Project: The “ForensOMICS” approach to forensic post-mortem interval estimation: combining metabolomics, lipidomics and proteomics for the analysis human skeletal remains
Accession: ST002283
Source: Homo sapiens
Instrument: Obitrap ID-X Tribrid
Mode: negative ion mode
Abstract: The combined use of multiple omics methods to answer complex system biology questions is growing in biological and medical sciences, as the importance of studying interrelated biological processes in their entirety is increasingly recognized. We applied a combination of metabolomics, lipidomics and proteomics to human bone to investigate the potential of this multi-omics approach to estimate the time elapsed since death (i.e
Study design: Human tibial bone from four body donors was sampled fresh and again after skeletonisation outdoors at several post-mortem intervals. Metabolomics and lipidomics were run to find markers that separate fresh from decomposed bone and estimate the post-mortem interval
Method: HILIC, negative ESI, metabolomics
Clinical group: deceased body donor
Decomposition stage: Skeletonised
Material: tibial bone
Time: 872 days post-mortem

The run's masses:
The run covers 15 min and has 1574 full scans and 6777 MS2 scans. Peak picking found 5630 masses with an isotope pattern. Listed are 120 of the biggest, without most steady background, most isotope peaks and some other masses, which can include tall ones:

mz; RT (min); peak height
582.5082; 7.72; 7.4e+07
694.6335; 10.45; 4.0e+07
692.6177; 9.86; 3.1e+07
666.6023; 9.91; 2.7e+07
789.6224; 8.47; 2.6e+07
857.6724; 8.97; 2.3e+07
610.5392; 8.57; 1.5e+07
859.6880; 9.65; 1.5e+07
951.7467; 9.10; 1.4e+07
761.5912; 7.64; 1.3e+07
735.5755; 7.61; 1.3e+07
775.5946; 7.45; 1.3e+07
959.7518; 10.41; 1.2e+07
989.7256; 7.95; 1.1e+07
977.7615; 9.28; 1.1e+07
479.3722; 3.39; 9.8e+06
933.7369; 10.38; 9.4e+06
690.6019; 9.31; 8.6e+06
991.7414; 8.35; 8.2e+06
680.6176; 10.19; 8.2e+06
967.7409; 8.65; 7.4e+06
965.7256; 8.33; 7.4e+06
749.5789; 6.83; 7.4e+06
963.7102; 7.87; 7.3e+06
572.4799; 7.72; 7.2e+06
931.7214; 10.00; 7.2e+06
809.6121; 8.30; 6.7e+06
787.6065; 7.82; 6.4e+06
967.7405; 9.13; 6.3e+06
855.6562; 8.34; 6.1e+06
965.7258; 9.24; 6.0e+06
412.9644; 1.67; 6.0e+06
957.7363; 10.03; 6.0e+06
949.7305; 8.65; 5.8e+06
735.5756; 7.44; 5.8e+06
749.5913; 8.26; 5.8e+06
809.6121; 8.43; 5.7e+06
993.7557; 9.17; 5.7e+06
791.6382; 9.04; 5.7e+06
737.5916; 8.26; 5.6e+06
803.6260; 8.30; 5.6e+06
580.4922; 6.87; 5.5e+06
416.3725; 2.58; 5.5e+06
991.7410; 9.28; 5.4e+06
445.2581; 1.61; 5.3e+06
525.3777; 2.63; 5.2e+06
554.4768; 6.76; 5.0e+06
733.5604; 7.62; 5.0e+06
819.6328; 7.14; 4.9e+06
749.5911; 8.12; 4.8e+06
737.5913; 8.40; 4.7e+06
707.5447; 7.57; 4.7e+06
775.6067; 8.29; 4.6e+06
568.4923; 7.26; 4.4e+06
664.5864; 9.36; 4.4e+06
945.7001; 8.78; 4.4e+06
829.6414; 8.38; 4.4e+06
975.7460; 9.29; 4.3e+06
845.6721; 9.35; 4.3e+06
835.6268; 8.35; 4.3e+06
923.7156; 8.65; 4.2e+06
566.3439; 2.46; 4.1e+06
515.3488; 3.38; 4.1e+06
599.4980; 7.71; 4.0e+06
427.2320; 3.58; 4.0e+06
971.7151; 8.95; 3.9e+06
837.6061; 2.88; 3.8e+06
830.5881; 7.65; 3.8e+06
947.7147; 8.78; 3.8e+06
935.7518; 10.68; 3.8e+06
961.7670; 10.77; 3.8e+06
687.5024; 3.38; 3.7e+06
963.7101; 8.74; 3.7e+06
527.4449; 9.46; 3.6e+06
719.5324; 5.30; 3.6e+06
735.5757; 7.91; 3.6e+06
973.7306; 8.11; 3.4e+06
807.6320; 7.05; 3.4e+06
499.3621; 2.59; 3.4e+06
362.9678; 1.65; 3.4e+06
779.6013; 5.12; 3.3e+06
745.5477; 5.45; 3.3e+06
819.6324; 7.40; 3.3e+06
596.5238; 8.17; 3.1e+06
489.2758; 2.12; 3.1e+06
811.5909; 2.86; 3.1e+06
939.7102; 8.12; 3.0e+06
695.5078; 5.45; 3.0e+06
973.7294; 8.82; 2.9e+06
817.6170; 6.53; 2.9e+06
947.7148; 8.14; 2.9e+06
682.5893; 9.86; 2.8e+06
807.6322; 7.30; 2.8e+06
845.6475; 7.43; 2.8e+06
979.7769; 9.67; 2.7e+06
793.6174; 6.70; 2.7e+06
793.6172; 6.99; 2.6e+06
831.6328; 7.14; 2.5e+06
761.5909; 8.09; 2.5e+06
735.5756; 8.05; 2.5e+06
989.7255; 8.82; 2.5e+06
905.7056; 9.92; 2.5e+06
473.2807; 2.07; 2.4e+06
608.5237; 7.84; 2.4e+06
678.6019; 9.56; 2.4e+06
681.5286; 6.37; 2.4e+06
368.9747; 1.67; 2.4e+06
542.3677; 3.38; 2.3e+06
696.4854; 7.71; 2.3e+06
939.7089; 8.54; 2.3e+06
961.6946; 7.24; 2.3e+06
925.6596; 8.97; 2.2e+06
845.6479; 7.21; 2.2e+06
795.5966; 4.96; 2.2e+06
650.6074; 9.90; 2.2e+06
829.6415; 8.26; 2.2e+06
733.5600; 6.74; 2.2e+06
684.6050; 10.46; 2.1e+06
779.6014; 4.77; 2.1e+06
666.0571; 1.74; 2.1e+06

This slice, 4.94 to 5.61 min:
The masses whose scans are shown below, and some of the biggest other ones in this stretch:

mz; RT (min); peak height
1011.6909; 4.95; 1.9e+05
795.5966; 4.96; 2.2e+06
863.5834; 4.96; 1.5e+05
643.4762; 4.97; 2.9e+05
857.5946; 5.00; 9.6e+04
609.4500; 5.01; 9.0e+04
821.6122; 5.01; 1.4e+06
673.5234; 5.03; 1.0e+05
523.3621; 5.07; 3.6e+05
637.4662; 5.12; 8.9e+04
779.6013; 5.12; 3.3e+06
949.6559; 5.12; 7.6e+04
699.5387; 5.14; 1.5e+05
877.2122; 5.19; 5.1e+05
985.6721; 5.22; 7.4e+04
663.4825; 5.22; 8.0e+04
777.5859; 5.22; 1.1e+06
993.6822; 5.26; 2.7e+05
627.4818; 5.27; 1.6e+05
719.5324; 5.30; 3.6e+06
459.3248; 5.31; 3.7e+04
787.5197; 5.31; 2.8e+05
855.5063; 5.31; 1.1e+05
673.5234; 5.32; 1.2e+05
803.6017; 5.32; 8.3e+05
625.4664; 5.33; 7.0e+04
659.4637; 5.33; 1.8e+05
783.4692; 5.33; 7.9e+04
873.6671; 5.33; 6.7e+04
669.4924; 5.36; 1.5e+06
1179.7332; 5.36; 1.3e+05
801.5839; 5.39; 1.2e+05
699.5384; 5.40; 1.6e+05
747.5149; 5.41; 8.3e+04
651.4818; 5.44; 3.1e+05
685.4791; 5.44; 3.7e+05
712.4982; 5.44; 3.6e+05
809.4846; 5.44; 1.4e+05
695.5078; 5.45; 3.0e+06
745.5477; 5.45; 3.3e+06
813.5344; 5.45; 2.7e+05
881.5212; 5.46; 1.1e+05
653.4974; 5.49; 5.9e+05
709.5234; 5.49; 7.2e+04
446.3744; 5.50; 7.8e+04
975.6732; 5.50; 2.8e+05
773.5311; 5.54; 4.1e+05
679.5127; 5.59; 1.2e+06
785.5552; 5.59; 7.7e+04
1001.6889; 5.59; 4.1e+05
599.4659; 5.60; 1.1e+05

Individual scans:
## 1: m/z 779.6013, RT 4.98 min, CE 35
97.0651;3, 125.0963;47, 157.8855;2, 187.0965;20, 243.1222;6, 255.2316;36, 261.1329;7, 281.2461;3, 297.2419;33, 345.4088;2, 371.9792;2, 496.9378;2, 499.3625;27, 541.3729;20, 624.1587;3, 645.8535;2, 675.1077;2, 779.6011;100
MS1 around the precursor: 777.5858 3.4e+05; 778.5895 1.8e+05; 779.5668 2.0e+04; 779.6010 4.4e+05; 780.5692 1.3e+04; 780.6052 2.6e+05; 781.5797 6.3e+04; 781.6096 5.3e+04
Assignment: Ion C46H83O9-, likely [M-H]- of C46H84O9; structure open.
Peak assignments:
  m/z 97.0651 C6H9O-
  m/z 125.0963 C8H13O-
  m/z 187.0965 C9H15O4-
  m/z 243.1222 C12H19O5-
  m/z 255.2316 C16H31O2-
  m/z 261.1329 C12H21O6-
  m/z 281.2461 C18H33O2-
  m/z 297.2419 C18H33O3-
  m/z 499.3625 C28H51O7-
  m/z 541.3729 C30H53O8-
  m/z 779.6011 C46H83O9- (precursor)

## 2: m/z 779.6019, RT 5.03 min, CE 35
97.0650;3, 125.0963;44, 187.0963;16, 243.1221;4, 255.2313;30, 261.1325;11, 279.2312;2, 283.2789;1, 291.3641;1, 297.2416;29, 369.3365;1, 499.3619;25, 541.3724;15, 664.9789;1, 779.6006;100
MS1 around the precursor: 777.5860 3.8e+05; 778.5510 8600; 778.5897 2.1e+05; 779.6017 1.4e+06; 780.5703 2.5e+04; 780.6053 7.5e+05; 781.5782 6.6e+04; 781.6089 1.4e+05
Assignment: Ion C46H83O9-, likely [M-H]- of C46H84O9; structure open.
Peak assignments:
  m/z 97.0650 C6H9O-
  m/z 125.0963 C8H13O-
  m/z 187.0963 C9H15O4-
  m/z 243.1221 C12H19O5-
  m/z 255.2313 C16H31O2-
  m/z 261.1325 C12H21O6-
  m/z 279.2312 C18H31O2-
  m/z 297.2416 C18H33O3-
  m/z 499.3619 C28H51O7-
  m/z 541.3724 C30H53O8-
  m/z 779.6006 C46H83O9- (precursor)

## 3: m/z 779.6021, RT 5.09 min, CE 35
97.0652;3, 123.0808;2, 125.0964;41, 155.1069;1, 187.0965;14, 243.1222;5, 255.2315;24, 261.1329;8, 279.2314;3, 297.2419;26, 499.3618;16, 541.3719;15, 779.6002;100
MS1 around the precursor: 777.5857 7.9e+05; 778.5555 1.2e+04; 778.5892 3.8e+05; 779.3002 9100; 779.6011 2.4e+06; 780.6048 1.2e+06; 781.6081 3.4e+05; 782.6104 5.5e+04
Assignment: Ion C46H83O9-, likely [M-H]- of C46H84O9; structure open.
Peak assignments:
  m/z 97.0652 C6H9O-
  m/z 123.0808 C8H11O-
  m/z 125.0964 C8H13O-
  m/z 187.0965 C9H15O4-
  m/z 243.1222 C12H19O5-
  m/z 255.2315 C16H31O2-
  m/z 261.1329 C12H21O6-
  m/z 279.2314 C18H31O2-
  m/z 297.2419 C18H33O3-
  m/z 499.3618 C28H51O7-
  m/z 541.3719 C30H53O8-
  m/z 779.6002 C46H83O9- (precursor)

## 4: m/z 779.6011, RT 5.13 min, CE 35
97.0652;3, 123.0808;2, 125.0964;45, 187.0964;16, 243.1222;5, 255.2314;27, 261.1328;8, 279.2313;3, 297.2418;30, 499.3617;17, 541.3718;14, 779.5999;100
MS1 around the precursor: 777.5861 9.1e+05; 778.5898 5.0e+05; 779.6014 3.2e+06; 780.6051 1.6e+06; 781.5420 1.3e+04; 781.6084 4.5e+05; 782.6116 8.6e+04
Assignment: Ion C46H83O9-, likely [M-H]- of C46H84O9; structure open.
Peak assignments:
  m/z 97.0652 C6H9O-
  m/z 123.0808 C8H11O-
  m/z 125.0964 C8H13O-
  m/z 187.0964 C9H15O4-
  m/z 243.1222 C12H19O5-
  m/z 255.2314 C16H31O2-
  m/z 261.1328 C12H21O6-
  m/z 279.2313 C18H31O2-
  m/z 297.2418 C18H33O3-
  m/z 499.3617 C28H51O7-
  m/z 541.3718 C30H53O8-
  m/z 779.5999 C46H83O9- (precursor)

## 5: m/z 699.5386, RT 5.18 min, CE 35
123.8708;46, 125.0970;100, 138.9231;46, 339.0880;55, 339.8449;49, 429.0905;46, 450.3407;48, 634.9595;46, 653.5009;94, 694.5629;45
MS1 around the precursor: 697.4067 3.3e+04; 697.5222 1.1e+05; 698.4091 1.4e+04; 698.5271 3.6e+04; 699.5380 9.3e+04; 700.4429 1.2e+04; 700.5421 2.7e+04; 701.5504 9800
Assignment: Tentative composition C39H76N2O6P-. This ion alone may not settle the call.

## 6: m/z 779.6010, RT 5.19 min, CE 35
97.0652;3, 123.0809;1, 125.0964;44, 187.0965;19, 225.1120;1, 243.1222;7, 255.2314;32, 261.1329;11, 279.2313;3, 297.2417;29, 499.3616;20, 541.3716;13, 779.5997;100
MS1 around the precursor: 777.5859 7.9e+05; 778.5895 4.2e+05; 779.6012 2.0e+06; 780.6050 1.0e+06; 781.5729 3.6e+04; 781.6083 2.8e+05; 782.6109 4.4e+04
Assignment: Ion C46H83O9-, likely [M-H]- of C46H84O9; structure open.
Peak assignments:
  m/z 97.0652 C6H9O-
  m/z 125.0964 C8H13O-
  m/z 187.0965 C9H15O4-
  m/z 243.1222 C12H19O5-
  m/z 255.2314 C16H31O2-
  m/z 261.1329 C12H21O6-
  m/z 279.2313 C18H31O2-
  m/z 297.2417 C18H33O3-
  m/z 499.3616 C28H51O7-
  m/z 541.3716 C30H53O8-
  m/z 779.5997 C46H83O9- (precursor)

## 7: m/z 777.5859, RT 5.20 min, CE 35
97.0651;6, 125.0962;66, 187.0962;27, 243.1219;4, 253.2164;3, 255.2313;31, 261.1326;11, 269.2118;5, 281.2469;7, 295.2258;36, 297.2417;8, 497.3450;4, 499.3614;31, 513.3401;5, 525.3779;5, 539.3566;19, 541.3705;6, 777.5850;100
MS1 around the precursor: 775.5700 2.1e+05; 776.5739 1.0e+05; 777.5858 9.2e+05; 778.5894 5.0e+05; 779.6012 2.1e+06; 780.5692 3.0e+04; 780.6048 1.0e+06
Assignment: Tentative composition C46H81O9-.
Peak assignments:
  m/z 97.0651 C6H9O-
  m/z 125.0962 C8H13O-
  m/z 187.0962 C9H15O4-
  m/z 243.1219 C12H19O5-
  m/z 253.2164 C16H29O2-
  m/z 255.2313 C16H31O2-
  m/z 261.1326 C12H21O6-
  m/z 269.2118 C16H29O3-
  m/z 281.2469 C18H33O2-
  m/z 295.2258 C18H31O3-
  m/z 297.2417 C18H33O3-
  m/z 497.3450 C28H49O7-
  m/z 499.3614 C28H51O7-
  m/z 513.3401 C28H49O8-
  m/z 525.3779 C30H53O7-
  m/z 539.3566 C30H51O8-
  m/z 541.3705 C30H53O8-
  m/z 777.5850 C46H81O9- (precursor)

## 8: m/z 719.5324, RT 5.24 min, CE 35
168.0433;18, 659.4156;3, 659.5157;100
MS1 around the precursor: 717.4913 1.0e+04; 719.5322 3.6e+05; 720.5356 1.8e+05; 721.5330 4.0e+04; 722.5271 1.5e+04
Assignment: Lipid: SM 32:1;O2 (C37H75N2O6P, [M+HCOO]-). Sum composition; the individual chains are not resolved.

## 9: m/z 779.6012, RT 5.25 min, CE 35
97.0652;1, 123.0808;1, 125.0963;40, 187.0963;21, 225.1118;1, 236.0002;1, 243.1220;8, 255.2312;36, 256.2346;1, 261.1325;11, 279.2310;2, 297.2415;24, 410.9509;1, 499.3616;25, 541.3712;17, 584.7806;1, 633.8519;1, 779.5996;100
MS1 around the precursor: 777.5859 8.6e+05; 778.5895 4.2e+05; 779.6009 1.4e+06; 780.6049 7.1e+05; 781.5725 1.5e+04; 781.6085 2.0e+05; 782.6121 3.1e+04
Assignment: Ion C46H83O9-, likely [M-H]- of C46H84O9; structure open.
Peak assignments:
  m/z 125.0963 C8H13O-
  m/z 187.0963 C9H15O4-
  m/z 243.1220 C12H19O5-
  m/z 255.2312 C16H31O2-
  m/z 261.1325 C12H21O6-
  m/z 279.2310 C18H31O2-
  m/z 297.2415 C18H33O3-
  m/z 499.3616 C28H51O7-
  m/z 541.3712 C30H53O8-
  m/z 779.5996 C46H83O9- (precursor)

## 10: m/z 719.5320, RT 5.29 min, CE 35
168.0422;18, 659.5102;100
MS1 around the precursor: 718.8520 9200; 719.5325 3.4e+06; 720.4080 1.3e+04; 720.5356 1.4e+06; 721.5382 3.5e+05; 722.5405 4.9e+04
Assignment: Tentative composition C38H76N2O8P-.
Peak assignments:
  m/z 168.0422 C4H11NO4P-
  m/z 659.5102 C36H72N2O6P-

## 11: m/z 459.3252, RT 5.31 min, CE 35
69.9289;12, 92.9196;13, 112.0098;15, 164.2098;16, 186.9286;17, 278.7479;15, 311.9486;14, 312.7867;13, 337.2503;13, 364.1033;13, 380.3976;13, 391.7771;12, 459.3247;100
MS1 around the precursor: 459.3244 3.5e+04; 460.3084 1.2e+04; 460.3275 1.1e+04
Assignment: Tentative composition C32H43O2-. This ion alone may not settle the call. Some main peaks are unassigned, so the spectrum may be mixed.

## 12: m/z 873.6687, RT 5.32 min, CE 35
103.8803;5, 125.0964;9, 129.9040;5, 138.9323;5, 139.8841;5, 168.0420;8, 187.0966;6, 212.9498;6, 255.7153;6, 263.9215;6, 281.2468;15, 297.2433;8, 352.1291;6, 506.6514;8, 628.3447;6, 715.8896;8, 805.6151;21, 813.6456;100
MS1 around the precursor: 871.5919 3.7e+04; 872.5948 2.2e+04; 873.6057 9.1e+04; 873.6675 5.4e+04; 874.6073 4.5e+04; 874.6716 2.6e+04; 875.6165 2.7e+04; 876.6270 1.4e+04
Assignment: Likely the lipid SM 42:2;O3 (C47H93N2O7P, [M+HCOO]-). This scan alone may not settle the call. The spectrum may be mixed.
Peak assignments:
  m/z 125.0964 C8H13O-
  m/z 168.0420 C4H11NO4P-
  m/z 187.0966 C9H15O4-
  m/z 281.2468 C18H33O2-
  m/z 352.1291 C17H23NO5P-
  m/z 813.6456 C46H90N2O7P-

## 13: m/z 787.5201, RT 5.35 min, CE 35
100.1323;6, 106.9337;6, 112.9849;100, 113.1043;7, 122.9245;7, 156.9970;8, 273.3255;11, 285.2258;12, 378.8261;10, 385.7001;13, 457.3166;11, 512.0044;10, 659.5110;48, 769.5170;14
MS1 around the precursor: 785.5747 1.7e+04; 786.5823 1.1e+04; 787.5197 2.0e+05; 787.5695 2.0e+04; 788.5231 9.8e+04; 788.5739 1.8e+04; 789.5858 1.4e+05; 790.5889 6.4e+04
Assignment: Elutes with scan 8, and together they fit one molecule, C37H75N2O6P, as [M+HCOO]- there and [M+HCOO+HCOONa]- here. So this ion is probably C39H77N2NaO10P-.
Peak assignments:
  m/z 112.9849 C2H2NaO4-

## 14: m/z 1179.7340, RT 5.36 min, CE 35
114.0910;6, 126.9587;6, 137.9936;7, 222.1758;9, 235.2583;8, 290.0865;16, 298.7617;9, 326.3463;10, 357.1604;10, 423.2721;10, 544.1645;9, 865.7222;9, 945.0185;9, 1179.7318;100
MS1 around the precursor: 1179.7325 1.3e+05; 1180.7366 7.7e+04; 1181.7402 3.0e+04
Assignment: Ion C59H107N2O21-, likely [M-H]- of C59H108N2O21; structure open.

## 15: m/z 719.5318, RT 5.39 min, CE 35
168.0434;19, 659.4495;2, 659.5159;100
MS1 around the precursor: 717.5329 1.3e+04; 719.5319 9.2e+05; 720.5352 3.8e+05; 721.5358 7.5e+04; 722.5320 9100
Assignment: Tentative composition C38H76N2O8P-.

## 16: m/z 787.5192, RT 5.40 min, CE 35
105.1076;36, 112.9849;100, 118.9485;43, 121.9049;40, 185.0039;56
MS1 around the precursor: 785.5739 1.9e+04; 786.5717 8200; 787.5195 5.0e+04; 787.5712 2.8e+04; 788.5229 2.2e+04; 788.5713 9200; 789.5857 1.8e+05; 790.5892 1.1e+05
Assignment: Appears at about the same time as scan 8, and together they fit one molecule, C37H75N2O6P, as [M+HCOO]- there and [M+HCOO+HCOONa]- here. So this ion is probably C39H77N2NaO10P-.

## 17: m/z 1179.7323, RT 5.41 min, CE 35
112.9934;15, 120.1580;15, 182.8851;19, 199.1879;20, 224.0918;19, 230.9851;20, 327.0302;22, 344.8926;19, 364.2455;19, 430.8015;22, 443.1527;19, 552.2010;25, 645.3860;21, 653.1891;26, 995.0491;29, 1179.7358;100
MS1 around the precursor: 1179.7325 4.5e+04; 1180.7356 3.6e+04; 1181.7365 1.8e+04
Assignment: Tentative composition C59H107N2O21-. This scan alone may not settle the call. Some main peaks are unassigned, so the spectrum may be mixed.

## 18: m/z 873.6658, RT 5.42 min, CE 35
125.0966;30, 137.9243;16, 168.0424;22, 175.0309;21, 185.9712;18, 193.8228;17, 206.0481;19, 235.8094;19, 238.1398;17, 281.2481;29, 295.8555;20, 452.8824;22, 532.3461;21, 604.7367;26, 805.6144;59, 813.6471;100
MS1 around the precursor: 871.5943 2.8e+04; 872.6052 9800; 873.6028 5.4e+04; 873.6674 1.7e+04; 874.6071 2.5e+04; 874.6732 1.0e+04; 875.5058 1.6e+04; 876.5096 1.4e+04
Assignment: Likely the lipid SM 42:2;O3 (C47H93N2O7P, [M+HCOO]-). This scan alone may not settle the call. The spectrum may be mixed.
Peak assignments:
  m/z 125.0966 C8H13O-
  m/z 168.0424 C4H11NO4P-
  m/z 281.2481 C18H33O2-
  m/z 813.6471 C46H90N2O7P-

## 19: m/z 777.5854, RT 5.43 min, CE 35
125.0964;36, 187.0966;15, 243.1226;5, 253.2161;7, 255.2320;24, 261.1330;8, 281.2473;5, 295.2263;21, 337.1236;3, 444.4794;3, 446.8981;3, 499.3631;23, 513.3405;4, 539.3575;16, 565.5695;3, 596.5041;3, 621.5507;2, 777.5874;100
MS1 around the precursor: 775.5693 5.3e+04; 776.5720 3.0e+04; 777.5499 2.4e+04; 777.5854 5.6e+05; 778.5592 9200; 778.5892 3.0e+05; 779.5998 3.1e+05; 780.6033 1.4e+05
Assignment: Tentative composition C46H81O9-.
Peak assignments:
  m/z 125.0964 C8H13O-
  m/z 187.0966 C9H15O4-
  m/z 243.1226 C12H19O5-
  m/z 253.2161 C16H29O2-
  m/z 255.2320 C16H31O2-
  m/z 261.1330 C12H21O6-
  m/z 281.2473 C18H33O2-
  m/z 295.2263 C18H31O3-
  m/z 499.3631 C28H51O7-
  m/z 513.3405 C28H49O8-
  m/z 539.3575 C30H51O8-
  m/z 565.5695 C41H73-
  m/z 777.5874 C46H81O9- (precursor)

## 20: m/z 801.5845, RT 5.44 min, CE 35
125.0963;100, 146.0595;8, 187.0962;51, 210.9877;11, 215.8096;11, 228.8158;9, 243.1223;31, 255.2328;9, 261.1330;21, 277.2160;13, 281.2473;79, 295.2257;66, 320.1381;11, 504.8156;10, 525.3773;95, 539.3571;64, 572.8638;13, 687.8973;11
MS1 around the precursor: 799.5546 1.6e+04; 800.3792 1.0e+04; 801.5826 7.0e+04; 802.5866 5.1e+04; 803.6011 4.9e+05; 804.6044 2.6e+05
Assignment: Tentative composition C48H81O9-.
Peak assignments:
  m/z 125.0963 C8H13O-
  m/z 187.0962 C9H15O4-
  m/z 243.1223 C12H19O5-
  m/z 255.2328 C16H31O2-
  m/z 261.1330 C12H21O6-
  m/z 277.2160 C18H29O2-
  m/z 281.2473 C18H33O2-
  m/z 295.2257 C18H31O3-
  m/z 525.3773 C30H53O7-
  m/z 539.3571 C30H51O8-

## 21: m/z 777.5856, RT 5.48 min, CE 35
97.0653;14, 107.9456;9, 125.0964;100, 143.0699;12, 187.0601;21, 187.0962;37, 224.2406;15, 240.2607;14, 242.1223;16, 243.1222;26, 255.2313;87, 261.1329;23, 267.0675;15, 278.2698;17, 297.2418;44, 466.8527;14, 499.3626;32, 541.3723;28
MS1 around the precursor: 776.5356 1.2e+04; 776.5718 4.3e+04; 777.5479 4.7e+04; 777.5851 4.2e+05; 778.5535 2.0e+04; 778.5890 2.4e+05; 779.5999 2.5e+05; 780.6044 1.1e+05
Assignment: Tentative composition C46H81O9-.
Peak assignments:
  m/z 97.0653 C6H9O-
  m/z 125.0964 C8H13O-
  m/z 143.0699 C7H11O3-
  m/z 187.0601 C8H11O5-
  m/z 187.0962 C9H15O4-
  m/z 243.1222 C12H19O5-
  m/z 255.2313 C16H31O2-
  m/z 261.1329 C12H21O6-
  m/z 267.0675 C16H11O4-
  m/z 297.2418 C18H33O3-
  m/z 499.3626 C28H51O7-
  m/z 541.3723 C30H53O8-

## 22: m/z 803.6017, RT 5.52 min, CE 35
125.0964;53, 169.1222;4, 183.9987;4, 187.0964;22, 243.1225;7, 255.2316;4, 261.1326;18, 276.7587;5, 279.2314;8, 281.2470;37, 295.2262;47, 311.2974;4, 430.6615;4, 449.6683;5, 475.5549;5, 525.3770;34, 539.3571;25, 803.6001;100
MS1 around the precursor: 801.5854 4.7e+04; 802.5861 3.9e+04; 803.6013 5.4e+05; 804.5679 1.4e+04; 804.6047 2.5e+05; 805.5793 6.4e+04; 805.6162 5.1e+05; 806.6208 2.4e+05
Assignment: Tentative composition C48H83O9-.
Peak assignments:
  m/z 125.0964 C8H13O-
  m/z 169.1222 C10H17O2-
  m/z 187.0964 C9H15O4-
  m/z 243.1225 C12H19O5-
  m/z 255.2316 C16H31O2-
  m/z 261.1326 C12H21O6-
  m/z 279.2314 C18H31O2-
  m/z 281.2470 C18H33O2-
  m/z 295.2262 C18H31O3-
  m/z 311.2974 C20H39O2-
  m/z 525.3770 C30H53O7-
  m/z 539.3571 C30H51O8-
  m/z 803.6001 C48H83O9- (precursor)

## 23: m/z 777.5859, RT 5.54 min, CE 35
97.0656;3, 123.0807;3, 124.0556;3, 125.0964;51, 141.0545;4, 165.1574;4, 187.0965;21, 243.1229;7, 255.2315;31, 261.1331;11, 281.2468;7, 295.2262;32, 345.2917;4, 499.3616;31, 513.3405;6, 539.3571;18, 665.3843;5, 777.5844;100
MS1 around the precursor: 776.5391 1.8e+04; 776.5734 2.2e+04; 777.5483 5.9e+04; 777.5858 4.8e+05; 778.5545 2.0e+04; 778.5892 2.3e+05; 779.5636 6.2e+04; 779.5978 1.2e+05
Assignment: Tentative composition C46H81O9-.
Peak assignments:
  m/z 97.0656 C6H9O-
  m/z 123.0807 C8H11O-
  m/z 125.0964 C8H13O-
  m/z 141.0545 C7H9O3-
  m/z 187.0965 C9H15O4-
  m/z 243.1229 C12H19O5-
  m/z 255.2315 C16H31O2-
  m/z 261.1331 C12H21O6-
  m/z 281.2468 C18H33O2-
  m/z 295.2262 C18H31O3-
  m/z 499.3616 C28H51O7-
  m/z 513.3405 C28H49O8-
  m/z 539.3571 C30H51O8-
  m/z 777.5844 C46H81O9- (precursor)

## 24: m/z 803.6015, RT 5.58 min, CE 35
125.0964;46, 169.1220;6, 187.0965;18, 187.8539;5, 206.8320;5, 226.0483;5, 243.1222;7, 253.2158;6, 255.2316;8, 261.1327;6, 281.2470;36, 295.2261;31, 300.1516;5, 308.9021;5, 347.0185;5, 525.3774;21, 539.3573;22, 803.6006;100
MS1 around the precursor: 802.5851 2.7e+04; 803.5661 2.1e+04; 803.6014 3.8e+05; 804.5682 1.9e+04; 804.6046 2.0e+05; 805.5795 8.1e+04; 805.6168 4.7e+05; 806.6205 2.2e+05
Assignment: Tentative composition C48H83O9-.
Peak assignments:
  m/z 125.0964 C8H13O-
  m/z 169.1220 C10H17O2-
  m/z 187.0965 C9H15O4-
  m/z 243.1222 C12H19O5-
  m/z 253.2158 C16H29O2-
  m/z 255.2316 C16H31O2-
  m/z 261.1327 C12H21O6-
  m/z 281.2470 C18H33O2-
  m/z 295.2261 C18H31O3-
  m/z 525.3774 C30H53O7-
  m/z 539.3573 C30H51O8-
  m/z 803.6006 C48H83O9- (precursor)

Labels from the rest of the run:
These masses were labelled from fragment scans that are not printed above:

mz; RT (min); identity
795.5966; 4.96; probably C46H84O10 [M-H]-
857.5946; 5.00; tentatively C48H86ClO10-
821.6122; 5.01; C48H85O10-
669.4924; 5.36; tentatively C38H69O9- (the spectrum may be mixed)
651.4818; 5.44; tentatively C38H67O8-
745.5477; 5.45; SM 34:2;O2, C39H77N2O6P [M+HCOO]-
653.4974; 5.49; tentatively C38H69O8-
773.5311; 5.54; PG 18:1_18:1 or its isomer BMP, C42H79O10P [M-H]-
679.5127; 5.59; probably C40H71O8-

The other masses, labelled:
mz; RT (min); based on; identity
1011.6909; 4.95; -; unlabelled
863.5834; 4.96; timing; probably [M-H+HCOONa]- of the molecule that gives 795.5966 (C46H84O10)
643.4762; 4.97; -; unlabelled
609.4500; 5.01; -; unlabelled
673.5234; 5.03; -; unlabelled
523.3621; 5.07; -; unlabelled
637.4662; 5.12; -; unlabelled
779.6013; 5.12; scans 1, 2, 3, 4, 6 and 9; probably C46H84O9 [M-H]-
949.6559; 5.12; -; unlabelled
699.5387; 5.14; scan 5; tentatively C39H76N2O6P-
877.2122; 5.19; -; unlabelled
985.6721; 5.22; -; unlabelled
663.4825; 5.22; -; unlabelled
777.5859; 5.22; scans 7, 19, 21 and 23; tentatively C46H81O9-
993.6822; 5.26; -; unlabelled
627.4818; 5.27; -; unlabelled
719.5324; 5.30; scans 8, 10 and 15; SM 32:1;O2, C37H75N2O6P [M+HCOO]-
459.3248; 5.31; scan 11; tentatively C32H43O2- (the spectrum may be mixed)
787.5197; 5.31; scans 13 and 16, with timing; probably [M+HCOO+HCOONa]- of the molecule that gives 719.5324 (SM 32:1;O2)
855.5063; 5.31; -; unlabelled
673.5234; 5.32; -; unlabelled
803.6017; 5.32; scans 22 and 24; tentatively C48H83O9-
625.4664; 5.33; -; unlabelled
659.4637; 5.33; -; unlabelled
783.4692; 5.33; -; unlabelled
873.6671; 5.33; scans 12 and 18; likely SM 42:2;O3, C47H93N2O7P [M+HCOO]- (the spectrum may be mixed)
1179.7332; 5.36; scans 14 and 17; probably C59H108N2O21 [M-H]-
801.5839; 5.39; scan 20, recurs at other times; tentatively C48H81O9- (perhaps background, or a peak's tail)
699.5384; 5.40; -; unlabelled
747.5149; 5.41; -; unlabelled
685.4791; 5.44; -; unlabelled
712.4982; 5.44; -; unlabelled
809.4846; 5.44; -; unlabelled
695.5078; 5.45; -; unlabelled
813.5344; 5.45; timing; probably [M+HCOO+HCOONa]- of the molecule that gives 745.5477 (SM 34:2;O2)
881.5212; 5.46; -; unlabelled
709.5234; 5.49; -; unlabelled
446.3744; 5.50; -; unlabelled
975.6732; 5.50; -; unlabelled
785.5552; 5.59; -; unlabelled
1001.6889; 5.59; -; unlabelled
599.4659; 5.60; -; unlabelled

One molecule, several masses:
- At 4.96 min, 2 masses probably come from one molecule, C46H84O10: 795.5966 [M-H]- and 863.5834 [M-H+HCOONa]-.
- At 5.30 min, 2 masses probably come from one molecule, SM 32:1;O2 (C37H75N2O6P): 719.5324 [M+HCOO]- and 787.5197 [M+HCOO+HCOONa]-.
- At 5.45 min, 2 masses probably come from one molecule, SM 34:2;O2 (C39H77N2O6P): 745.5477 [M+HCOO]- and 813.5344 [M+HCOO+HCOONa]-.